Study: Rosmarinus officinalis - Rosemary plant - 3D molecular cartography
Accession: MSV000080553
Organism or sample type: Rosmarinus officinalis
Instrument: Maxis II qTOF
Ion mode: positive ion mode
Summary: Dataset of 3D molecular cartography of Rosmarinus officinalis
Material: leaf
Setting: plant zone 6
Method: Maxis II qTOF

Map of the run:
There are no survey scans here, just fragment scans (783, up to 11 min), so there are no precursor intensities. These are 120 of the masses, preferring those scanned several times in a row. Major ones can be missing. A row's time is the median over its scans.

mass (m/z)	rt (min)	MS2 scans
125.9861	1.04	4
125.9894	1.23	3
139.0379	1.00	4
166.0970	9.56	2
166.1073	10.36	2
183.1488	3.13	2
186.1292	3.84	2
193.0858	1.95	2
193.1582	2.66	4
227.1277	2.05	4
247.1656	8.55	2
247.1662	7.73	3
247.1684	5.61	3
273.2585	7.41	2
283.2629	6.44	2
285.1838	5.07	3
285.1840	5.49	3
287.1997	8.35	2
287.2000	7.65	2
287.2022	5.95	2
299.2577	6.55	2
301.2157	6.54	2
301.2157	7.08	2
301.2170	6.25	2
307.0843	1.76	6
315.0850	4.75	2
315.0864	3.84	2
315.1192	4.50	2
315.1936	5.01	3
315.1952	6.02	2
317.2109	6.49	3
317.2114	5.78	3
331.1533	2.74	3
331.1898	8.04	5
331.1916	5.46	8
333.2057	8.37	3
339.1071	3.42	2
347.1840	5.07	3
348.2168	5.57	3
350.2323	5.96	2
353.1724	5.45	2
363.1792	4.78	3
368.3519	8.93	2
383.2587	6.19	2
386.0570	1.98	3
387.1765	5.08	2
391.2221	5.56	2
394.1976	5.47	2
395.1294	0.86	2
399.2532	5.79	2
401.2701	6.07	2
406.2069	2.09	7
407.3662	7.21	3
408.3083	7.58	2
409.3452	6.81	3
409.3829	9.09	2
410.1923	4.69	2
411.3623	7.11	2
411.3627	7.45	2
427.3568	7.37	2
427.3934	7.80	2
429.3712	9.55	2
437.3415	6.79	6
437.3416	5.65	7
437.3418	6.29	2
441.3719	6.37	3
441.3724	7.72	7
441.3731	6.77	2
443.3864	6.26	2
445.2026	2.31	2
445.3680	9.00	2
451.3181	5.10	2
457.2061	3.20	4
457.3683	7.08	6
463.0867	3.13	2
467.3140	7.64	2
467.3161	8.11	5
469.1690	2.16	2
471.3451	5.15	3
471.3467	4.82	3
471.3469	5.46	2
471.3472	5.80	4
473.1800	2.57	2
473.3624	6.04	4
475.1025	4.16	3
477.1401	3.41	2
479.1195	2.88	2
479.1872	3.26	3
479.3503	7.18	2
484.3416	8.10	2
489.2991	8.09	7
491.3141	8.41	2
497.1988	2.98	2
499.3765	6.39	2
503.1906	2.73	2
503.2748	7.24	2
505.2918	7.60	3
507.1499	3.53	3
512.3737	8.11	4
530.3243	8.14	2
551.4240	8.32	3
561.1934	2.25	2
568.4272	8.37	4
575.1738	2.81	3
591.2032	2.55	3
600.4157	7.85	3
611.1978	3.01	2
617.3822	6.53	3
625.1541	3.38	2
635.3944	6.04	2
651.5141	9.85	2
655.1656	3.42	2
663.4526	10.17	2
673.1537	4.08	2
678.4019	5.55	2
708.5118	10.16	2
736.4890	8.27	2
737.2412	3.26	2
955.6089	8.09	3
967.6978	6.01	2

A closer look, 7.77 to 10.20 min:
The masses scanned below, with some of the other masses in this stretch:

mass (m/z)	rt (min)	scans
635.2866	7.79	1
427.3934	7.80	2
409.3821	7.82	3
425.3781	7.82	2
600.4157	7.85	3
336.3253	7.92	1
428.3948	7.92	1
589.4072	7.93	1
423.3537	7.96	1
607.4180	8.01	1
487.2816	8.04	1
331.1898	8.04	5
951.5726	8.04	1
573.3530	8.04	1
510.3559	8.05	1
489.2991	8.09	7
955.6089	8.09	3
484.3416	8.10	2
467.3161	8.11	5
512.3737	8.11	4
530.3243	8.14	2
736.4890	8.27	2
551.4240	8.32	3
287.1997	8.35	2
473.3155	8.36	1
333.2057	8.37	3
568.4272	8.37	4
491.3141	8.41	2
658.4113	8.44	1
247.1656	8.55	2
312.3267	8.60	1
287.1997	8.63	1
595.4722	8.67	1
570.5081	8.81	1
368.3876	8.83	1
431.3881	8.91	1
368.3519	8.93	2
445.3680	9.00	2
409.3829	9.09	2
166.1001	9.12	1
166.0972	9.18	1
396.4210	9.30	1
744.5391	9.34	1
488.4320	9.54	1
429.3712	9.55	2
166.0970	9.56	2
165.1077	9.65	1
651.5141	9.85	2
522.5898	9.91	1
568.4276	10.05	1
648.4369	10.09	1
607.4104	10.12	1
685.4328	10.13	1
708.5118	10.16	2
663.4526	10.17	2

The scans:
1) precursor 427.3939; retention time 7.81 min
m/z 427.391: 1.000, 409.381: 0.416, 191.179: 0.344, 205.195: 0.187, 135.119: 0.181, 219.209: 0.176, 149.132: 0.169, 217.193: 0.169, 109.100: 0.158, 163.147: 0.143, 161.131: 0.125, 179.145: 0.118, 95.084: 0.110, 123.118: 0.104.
Likely formula C30H50O ([M+H]+, ion C30H51O+). Confidence 0.85. Class: Prenol lipids.
Peak assignments: m/z 95.084 C7H11+ | m/z 109.100 C8H13+ | m/z 123.118 C9H15+ | m/z 149.132 C11H17+ | m/z 161.131 C12H17+ | m/z 163.147 C12H19+ | m/z 191.179 C14H23+ | m/z 205.195 C15H25+ | m/z 217.193 C16H25+ | m/z 219.209 C16H27+ | m/z 409.381 C30H49+ (H2O lost) | m/z 427.391 C30H51O+ (precursor)

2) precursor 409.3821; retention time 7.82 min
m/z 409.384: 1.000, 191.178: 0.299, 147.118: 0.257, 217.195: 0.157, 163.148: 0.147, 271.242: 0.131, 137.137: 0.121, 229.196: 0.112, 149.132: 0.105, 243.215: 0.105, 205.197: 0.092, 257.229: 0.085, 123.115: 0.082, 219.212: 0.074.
Elutes with scan 1, and the two masses fit one molecule, C30H50O, as [M+H]+ there and [M+H-H2O]+ here. The ion is then C30H49+.

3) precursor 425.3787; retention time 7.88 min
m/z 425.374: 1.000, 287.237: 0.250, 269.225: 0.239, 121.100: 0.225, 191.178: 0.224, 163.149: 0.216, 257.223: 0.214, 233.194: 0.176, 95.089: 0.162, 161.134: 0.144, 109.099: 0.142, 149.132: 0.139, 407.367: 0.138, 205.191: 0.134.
Ion formula C30H49O+; adduct and structure open.

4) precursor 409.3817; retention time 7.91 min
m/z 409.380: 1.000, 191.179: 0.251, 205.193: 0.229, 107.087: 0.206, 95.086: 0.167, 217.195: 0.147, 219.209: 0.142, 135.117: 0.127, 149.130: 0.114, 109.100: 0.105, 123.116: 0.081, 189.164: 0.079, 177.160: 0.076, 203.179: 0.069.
Elutes with scan 1, and the two masses fit one molecule, C30H50O, as [M+H]+ there and [M+H-H2O]+ here. That would make the ion C30H49+.
Peak assignments: m/z 95.086 C7H11+ | m/z 109.100 C8H13+ | m/z 123.116 C9H15+ | m/z 135.117 C10H15+ | m/z 189.164 C14H21+ | m/z 191.179 C14H23+ | m/z 203.179 C15H23+ | m/z 205.193 C15H25+ | m/z 217.195 C16H25+ | m/z 219.209 C16H27+ | m/z 409.380 C30H49+ (precursor)

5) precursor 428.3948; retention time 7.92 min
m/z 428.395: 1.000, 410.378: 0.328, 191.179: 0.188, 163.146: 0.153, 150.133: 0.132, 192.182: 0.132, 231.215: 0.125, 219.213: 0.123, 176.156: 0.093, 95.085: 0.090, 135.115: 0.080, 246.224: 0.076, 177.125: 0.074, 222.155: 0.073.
Best ion formula, uncertain: C30H51O+. What was isolated is the M+1 isotope of that ion.

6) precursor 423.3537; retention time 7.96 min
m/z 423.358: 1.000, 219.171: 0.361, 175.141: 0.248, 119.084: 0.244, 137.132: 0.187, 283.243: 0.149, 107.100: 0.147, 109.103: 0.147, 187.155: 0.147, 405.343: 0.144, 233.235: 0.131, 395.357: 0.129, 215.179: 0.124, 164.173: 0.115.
Precursor loses H2O to 405.343, CO to 395.357. Low-mass fragments fit 137.132 C10H17+.

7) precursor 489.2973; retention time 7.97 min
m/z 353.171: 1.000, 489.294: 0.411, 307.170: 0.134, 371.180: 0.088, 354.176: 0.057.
Likely formula C30H42O4 ([M+Na]+, ion C30H42NaO4+). Another ion of the same compound would help confirm this. Confidence 0.78.
Peak assignments: m/z 307.170 C21H23O2+ | m/z 353.171 C20H26NaO4+ | m/z 489.294 C30H42NaO4+ (precursor)

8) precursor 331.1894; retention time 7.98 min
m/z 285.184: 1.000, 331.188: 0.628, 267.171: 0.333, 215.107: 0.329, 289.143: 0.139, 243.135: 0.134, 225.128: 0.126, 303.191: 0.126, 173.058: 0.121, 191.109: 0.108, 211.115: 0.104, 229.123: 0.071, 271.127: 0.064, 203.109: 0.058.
Ion formula C20H27O4+; adduct and structure open. This scan alone may not settle the call. Confidence 0.97.
Peak assignments: m/z 173.058 C11H9O2+ | m/z 215.107 C14H15O2+ | m/z 225.128 C16H17O+ | m/z 229.123 C15H17O2+ | m/z 285.184 C19H25O2+ (CH2O2 lost) | m/z 289.143 C17H21O4+ (C3H6 lost) | m/z 331.188 C20H27O4+ (precursor)

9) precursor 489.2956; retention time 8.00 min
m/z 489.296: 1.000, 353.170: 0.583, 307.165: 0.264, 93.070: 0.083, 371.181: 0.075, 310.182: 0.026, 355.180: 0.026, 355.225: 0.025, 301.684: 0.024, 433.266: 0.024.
Likely formula C30H42O4 ([M+Na]+, ion C30H42NaO4+). Another ion of the same compound would help confirm this. Confidence 0.77.
Peak assignments: m/z 93.070 C7H9+ | m/z 307.165 C19H24NaO2+ | m/z 353.170 C20H26NaO4+ | m/z 489.296 C30H42NaO4+ (precursor)

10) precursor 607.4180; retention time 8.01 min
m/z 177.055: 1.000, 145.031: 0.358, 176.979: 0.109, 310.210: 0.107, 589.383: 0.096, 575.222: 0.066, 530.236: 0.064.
Best ion formula, uncertain: C35H59O8+. Confidence 0.61.
Peak assignments: m/z 177.055 C10H9O3+

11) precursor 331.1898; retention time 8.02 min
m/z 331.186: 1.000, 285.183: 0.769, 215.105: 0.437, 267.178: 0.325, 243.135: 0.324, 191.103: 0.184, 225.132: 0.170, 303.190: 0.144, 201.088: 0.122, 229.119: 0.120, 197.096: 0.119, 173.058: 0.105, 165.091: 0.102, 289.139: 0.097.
Precursor loses CH2O2 to 285.183.

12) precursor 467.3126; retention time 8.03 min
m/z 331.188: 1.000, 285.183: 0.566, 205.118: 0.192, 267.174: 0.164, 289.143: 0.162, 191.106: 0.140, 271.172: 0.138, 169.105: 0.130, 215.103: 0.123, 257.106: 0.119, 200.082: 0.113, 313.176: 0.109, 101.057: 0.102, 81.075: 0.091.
Appears at about the same time as scan 7, and together they fit one molecule, C30H42O4, as [M+Na]+ there and [M+H]+ here. That would make the ion C30H43O4+.
Peak assignments: m/z 191.106 C12H15O2+ | m/z 200.082 C13H12O2+• | m/z 267.174 C19H23O+ | m/z 285.183 C19H25O2+ | m/z 289.143 C17H21O4+ | m/z 331.188 C20H27O4+

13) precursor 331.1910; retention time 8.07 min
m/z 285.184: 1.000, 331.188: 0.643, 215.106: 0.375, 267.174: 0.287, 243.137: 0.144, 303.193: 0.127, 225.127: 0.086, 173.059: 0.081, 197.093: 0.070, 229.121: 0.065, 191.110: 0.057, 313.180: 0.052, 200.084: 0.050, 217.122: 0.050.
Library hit: carnosol; C20H26O4; [M+H]+; CC(C)c1cc2c(c(O)c1O)C13CCCC(C)(C)C1CC2OC3=O.
Peak assignments: m/z 173.059 C11H9O2+ | m/z 215.106 C14H15O2+ | m/z 217.122 C14H17O2+ | m/z 225.127 C16H17O+ | m/z 229.121 C15H17O2+ | m/z 243.137 C16H19O2+ (C4H8O2 lost) | m/z 267.174 C19H23O+ (CH2O2 + H2O lost) | m/z 285.184 C19H25O2+ (CH2O2 lost) | m/z 313.180 C20H25O3+ (H2O lost) | m/z 331.188 C20H27O4+ (precursor)

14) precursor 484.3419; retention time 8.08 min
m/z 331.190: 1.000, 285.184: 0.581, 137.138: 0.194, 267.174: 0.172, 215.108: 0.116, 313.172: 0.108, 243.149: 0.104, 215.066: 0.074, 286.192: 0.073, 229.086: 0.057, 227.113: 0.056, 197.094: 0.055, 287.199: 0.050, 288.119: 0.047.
Comes out with scan 7, and together they fit one molecule, C30H42O4, as [M+Na]+ there and [M+NH4]+ here. That would make the ion C30H46NO4+.
Peak assignments: m/z 229.086 C14H13O3+ | m/z 267.174 C19H23O+ | m/z 285.184 C19H25O2+ | m/z 287.199 C19H27O2+ | m/z 331.190 C20H27O4+

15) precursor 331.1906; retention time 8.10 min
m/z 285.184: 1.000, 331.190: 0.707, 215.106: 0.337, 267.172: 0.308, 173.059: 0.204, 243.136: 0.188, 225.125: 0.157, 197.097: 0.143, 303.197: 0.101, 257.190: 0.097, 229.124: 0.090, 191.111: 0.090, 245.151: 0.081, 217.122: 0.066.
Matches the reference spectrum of carnosol. Formula C20H26O4, ion [M+H]+, structure CC1(C)CCCC23C(=O)OC(CC12)c1cc(C(C)C)c(O)c(O)c13. Belongs to Lipids and lipid-like molecules > Prenol lipids.
Peak assignments: m/z 173.059 C11H9O2+ | m/z 197.097 C14H13O+ | m/z 215.106 C14H15O2+ | m/z 217.122 C14H17O2+ | m/z 257.190 C18H25O+ (C2H2O3 lost) | m/z 285.184 C19H25O2+ (CH2O2 lost) | m/z 303.197 C19H27O3+ (CO lost) | m/z 331.190 C20H27O4+ (precursor)

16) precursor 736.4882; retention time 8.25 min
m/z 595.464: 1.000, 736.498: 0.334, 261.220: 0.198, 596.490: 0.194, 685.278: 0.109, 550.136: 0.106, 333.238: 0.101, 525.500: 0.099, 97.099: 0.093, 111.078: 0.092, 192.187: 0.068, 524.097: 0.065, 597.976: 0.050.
Ion formula C41H71NO8P+; adduct and structure open. Confidence 1.00. Class: Glycerophospholipids.
Peak assignments: m/z 261.220 C18H29O+ | m/z 525.500 C37H65O+ | m/z 736.498 C41H71NO8P+ (precursor)

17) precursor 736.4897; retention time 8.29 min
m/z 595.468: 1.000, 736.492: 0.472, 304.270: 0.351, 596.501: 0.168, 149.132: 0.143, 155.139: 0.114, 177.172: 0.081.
Lipid: PE 36:6 (C41H70NO8P, [M+H]+).
Peak assignments: m/z 149.132 C11H17+ | m/z 596.501 C39H66NO3+ | m/z 736.492 C41H71NO8P+ (precursor)

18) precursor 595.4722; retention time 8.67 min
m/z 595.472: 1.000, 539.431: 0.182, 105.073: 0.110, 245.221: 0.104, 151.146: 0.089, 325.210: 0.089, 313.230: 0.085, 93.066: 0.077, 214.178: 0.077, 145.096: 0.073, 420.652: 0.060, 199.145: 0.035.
Best ion formula, uncertain: C39H63O4+. Another ion of the same compound would help confirm this.

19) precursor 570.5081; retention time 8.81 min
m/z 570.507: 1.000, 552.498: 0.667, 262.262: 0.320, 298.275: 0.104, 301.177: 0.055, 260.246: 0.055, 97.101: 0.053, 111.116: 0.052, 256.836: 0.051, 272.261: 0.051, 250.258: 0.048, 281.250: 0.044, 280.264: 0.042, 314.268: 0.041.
Ion formula C34H68NO5+; adduct and structure open. Confidence 0.95. Class: Sphingolipids.
Peak assignments: m/z 97.101 C7H13+ | m/z 111.116 C8H15+ | m/z 280.264 C18H34NO+ | m/z 298.275 C18H36NO2+ | m/z 314.268 C18H36NO3+ | m/z 552.498 C34H66NO4+ (H2O lost) | m/z 570.507 C34H68NO5+ (precursor)

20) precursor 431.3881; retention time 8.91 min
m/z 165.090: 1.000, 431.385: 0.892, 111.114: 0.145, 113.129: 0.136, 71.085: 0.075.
Ion formula C29H51O2+; adduct and structure open. Confidence 1.00.
Peak assignments: m/z 71.085 C5H11+ | m/z 165.090 C10H13O2+ | m/z 431.385 C29H51O2+ (precursor)

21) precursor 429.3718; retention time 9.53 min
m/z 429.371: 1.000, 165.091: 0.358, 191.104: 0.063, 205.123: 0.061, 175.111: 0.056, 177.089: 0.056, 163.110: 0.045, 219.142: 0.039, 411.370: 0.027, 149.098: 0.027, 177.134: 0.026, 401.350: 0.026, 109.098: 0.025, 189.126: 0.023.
Ion formula C29H49O2+; adduct and structure open. Confidence 0.97.
Peak assignments: m/z 165.091 C10H13O2+ | m/z 175.111 C12H15O+ | m/z 205.123 C13H17O2+ | m/z 429.371 C29H49O2+ (precursor)

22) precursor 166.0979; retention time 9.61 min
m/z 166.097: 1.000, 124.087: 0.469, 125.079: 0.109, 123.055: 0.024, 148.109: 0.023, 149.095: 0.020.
Likely formula C8H11N3O ([M+H]+, ion C8H12N3O+). Confidence 0.94. Class: Organonitrogen compounds.
Peak assignments: m/z 123.055 C6H7N2O+ (C2H5N lost) | m/z 124.087 C6H10N3+ (C2H2O lost) | m/z 166.097 C8H12N3O+ (precursor)
Candidates for C8H11N3O [M+H]+, with the chance of each: N-(4,6-dimethylpyrimidin-2-yl)acetamide, CC(=O)Nc1nc(C)cc(C)n1: 5% | N-(2,5-dimethylpyrimidin-4-yl)acetamide, CC(=O)Nc1nc(C)ncc1C (in silico): 5% | something else: 90%

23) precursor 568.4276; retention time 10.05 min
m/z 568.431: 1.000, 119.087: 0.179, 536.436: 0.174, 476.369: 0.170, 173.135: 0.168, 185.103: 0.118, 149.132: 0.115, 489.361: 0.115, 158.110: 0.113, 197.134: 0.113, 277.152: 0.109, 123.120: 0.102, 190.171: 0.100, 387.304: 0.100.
Low-mass fragments fit 149.132 C11H17+.

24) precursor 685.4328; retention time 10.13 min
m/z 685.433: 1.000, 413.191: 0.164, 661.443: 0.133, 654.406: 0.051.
Ion formula C42H63NaO4P+; adduct and structure open. Another ion of the same compound would help confirm this.

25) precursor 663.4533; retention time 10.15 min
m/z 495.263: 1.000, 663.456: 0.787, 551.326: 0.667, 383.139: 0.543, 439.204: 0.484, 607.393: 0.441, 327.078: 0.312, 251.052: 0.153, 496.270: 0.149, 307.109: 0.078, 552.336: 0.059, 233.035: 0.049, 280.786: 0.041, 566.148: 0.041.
Tentative: Tris(2,4-di-tert-butylphenyl)phosphate (C42H63O4P, [M+H]+), CC(C)(C)c1ccc(OP(=O)(Oc2ccc(C(C)(C)C)cc2C(C)(C)C)Oc2ccc(C(C)(C)C)cc2C(C)(C)C)c(C(C)(C)C)c1, or a close isomer. (Organic acids and derivatives / Organic phosphoric acids and derivatives).
Peak assignments: m/z 383.139 C22H24O4P+ | m/z 439.204 C26H32O4P+ | m/z 495.263 C30H40O4P+ | m/z 496.270 C30H41O4P+• | m/z 551.326 C34H48O4P+ | m/z 607.393 C38H56O4P+ (C4H8 lost) | m/z 663.456 C42H64O4P+ (precursor)

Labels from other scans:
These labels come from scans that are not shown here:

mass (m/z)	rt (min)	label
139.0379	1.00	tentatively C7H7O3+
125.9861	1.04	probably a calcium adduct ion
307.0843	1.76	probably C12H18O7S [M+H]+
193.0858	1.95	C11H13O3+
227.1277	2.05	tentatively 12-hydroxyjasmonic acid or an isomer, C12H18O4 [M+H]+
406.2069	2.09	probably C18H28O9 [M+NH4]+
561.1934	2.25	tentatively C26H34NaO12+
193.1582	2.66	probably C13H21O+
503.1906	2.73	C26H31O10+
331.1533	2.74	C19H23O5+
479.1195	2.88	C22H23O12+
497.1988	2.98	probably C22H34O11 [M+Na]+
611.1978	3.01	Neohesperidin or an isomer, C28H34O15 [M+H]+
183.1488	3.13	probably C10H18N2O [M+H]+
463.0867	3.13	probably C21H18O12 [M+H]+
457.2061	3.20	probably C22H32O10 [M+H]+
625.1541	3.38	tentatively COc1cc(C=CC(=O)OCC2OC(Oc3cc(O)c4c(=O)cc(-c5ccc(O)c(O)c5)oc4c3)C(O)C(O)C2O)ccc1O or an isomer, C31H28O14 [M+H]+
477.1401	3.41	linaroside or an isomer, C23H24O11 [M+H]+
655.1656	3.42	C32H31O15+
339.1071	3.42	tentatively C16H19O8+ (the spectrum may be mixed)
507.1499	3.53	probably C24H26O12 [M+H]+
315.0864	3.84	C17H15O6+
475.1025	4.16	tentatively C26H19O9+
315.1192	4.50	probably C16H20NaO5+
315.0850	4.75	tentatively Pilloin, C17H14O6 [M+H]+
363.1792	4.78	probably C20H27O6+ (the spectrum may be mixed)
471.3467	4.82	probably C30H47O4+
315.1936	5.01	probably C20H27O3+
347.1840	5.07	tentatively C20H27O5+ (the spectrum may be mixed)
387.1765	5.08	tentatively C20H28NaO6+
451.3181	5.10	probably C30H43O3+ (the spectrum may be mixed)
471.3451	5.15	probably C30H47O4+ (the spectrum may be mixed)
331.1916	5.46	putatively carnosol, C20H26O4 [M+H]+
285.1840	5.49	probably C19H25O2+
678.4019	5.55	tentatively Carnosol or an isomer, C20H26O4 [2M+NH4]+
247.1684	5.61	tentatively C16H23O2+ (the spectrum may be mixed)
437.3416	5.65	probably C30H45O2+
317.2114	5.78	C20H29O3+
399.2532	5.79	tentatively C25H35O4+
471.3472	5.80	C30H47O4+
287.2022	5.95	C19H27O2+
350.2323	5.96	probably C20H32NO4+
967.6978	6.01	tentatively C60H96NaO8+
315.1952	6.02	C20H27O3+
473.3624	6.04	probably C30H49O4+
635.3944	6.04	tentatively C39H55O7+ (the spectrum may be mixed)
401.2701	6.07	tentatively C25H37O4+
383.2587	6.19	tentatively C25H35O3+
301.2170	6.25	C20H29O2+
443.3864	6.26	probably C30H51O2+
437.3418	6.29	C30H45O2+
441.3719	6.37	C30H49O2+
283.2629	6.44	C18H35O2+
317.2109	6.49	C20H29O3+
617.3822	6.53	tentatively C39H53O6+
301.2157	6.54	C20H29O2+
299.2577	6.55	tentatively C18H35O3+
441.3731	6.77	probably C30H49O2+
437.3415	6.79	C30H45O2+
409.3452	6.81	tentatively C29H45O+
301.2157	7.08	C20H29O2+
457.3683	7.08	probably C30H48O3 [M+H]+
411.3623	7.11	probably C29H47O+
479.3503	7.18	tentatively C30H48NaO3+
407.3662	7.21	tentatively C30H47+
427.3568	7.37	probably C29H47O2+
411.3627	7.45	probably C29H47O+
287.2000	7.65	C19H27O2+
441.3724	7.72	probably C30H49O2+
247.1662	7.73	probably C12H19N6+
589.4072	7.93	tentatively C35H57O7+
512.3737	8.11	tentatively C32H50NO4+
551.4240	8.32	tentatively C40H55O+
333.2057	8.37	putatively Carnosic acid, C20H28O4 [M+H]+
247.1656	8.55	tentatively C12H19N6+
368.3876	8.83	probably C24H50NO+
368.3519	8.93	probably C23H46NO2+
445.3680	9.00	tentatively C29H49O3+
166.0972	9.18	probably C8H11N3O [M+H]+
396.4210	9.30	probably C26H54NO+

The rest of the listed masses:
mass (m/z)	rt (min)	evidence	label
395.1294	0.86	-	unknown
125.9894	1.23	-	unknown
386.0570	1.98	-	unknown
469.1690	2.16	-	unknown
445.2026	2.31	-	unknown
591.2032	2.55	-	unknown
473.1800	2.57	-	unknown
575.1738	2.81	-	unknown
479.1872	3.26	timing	probably [M+Na]+ of the molecule that gives 457.2061 (C22H32O10)
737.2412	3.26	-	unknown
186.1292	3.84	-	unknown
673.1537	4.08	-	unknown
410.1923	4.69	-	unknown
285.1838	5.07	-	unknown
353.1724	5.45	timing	probably [M+Na]+ of the molecule that gives 331.1916 (putatively carnosol)
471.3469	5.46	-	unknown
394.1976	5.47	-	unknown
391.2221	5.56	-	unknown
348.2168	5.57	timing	probably [M+NH4]+ of the molecule that gives 678.4019 (tentatively Carnosol or an isomer)
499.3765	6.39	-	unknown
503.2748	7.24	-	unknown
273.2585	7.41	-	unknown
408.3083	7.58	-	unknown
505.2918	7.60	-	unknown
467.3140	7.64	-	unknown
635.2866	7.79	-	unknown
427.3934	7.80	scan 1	probably C30H50O [M+H]+
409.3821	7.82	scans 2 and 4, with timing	probably [M+H-H2O]+ of the molecule that gives 427.3934 (C30H50O)
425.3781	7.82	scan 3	probably C30H49O+
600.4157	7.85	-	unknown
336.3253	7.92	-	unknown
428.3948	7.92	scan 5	perhaps an isotope peak of C30H51O+
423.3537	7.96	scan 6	unknown
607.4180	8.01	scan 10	tentatively C35H59O8+
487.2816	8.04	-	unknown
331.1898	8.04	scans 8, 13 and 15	putatively carnosol, C20H26O4 [M+H]+
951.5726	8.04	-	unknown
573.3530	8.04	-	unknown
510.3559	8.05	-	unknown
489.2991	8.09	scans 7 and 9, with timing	probably [M+Na]+ of the molecule that gives 467.3161 (C30H42O4)
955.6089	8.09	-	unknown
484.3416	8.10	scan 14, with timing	probably [M+NH4]+ of the molecule that gives 467.3161 (C30H42O4)
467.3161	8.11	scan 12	probably C30H42O4 [M+H]+
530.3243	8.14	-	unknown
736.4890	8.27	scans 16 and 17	PE 36:6, C41H70NO8P [M+H]+
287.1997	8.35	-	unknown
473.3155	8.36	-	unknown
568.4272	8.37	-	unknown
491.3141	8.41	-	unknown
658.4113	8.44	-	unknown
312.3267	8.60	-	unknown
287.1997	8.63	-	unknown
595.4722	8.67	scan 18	tentatively C39H63O4+
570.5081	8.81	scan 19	C34H68NO5+
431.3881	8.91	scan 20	C29H51O2+
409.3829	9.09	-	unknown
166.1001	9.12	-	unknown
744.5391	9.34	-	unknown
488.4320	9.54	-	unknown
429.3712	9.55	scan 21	C29H49O2+
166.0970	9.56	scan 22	probably C8H11N3O [M+H]+
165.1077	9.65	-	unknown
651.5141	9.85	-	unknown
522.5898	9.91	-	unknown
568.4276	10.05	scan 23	unknown
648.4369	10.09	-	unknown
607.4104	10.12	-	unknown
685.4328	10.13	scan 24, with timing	probably [M+Na]+ of the molecule that gives 663.4526 (tentatively Tris(2,4-di-tert-butylphenyl)phosphate or an isomer), usually a lab contaminant
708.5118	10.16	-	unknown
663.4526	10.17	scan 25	tentatively Tris(2,4-di-tert-butylphenyl)phosphate or an isomer, C42H63O4P [M+H]+, usually a lab contaminant
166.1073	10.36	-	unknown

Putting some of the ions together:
- At 3.20 min, 2 masses probably come from one molecule, C22H32O10: 457.2061 [M+H]+ and 479.1872 [M+Na]+.
- At 5.46 min, 2 masses probably come from one molecule, putatively carnosol (C20H26O4): 331.1916 [M+H]+ and 353.1724 [M+Na]+.
- At 5.55 min, 2 masses probably come from one molecule, tentatively Carnosol or an isomer (C20H26O4): 678.4019 [2M+NH4]+ and 348.2168 [M+NH4]+.
- At 7.80 min, 2 masses probably come from one molecule, C30H50O: 427.3934 [M+H]+ and 409.3821 [M+H-H2O]+.
- At 8.11 min, 3 masses probably come from one molecule, C30H42O4: 467.3161 [M+H]+, 489.2991 [M+Na]+ and 484.3416 [M+NH4]+.
- At 10.17 min, 2 masses probably come from one molecule, tentatively Tris(2,4-di-tert-butylphenyl)phosphate or an isomer (C42H63O4P), usually a lab contaminant: 663.4526 [M+H]+ and 685.4328 [M+Na]+.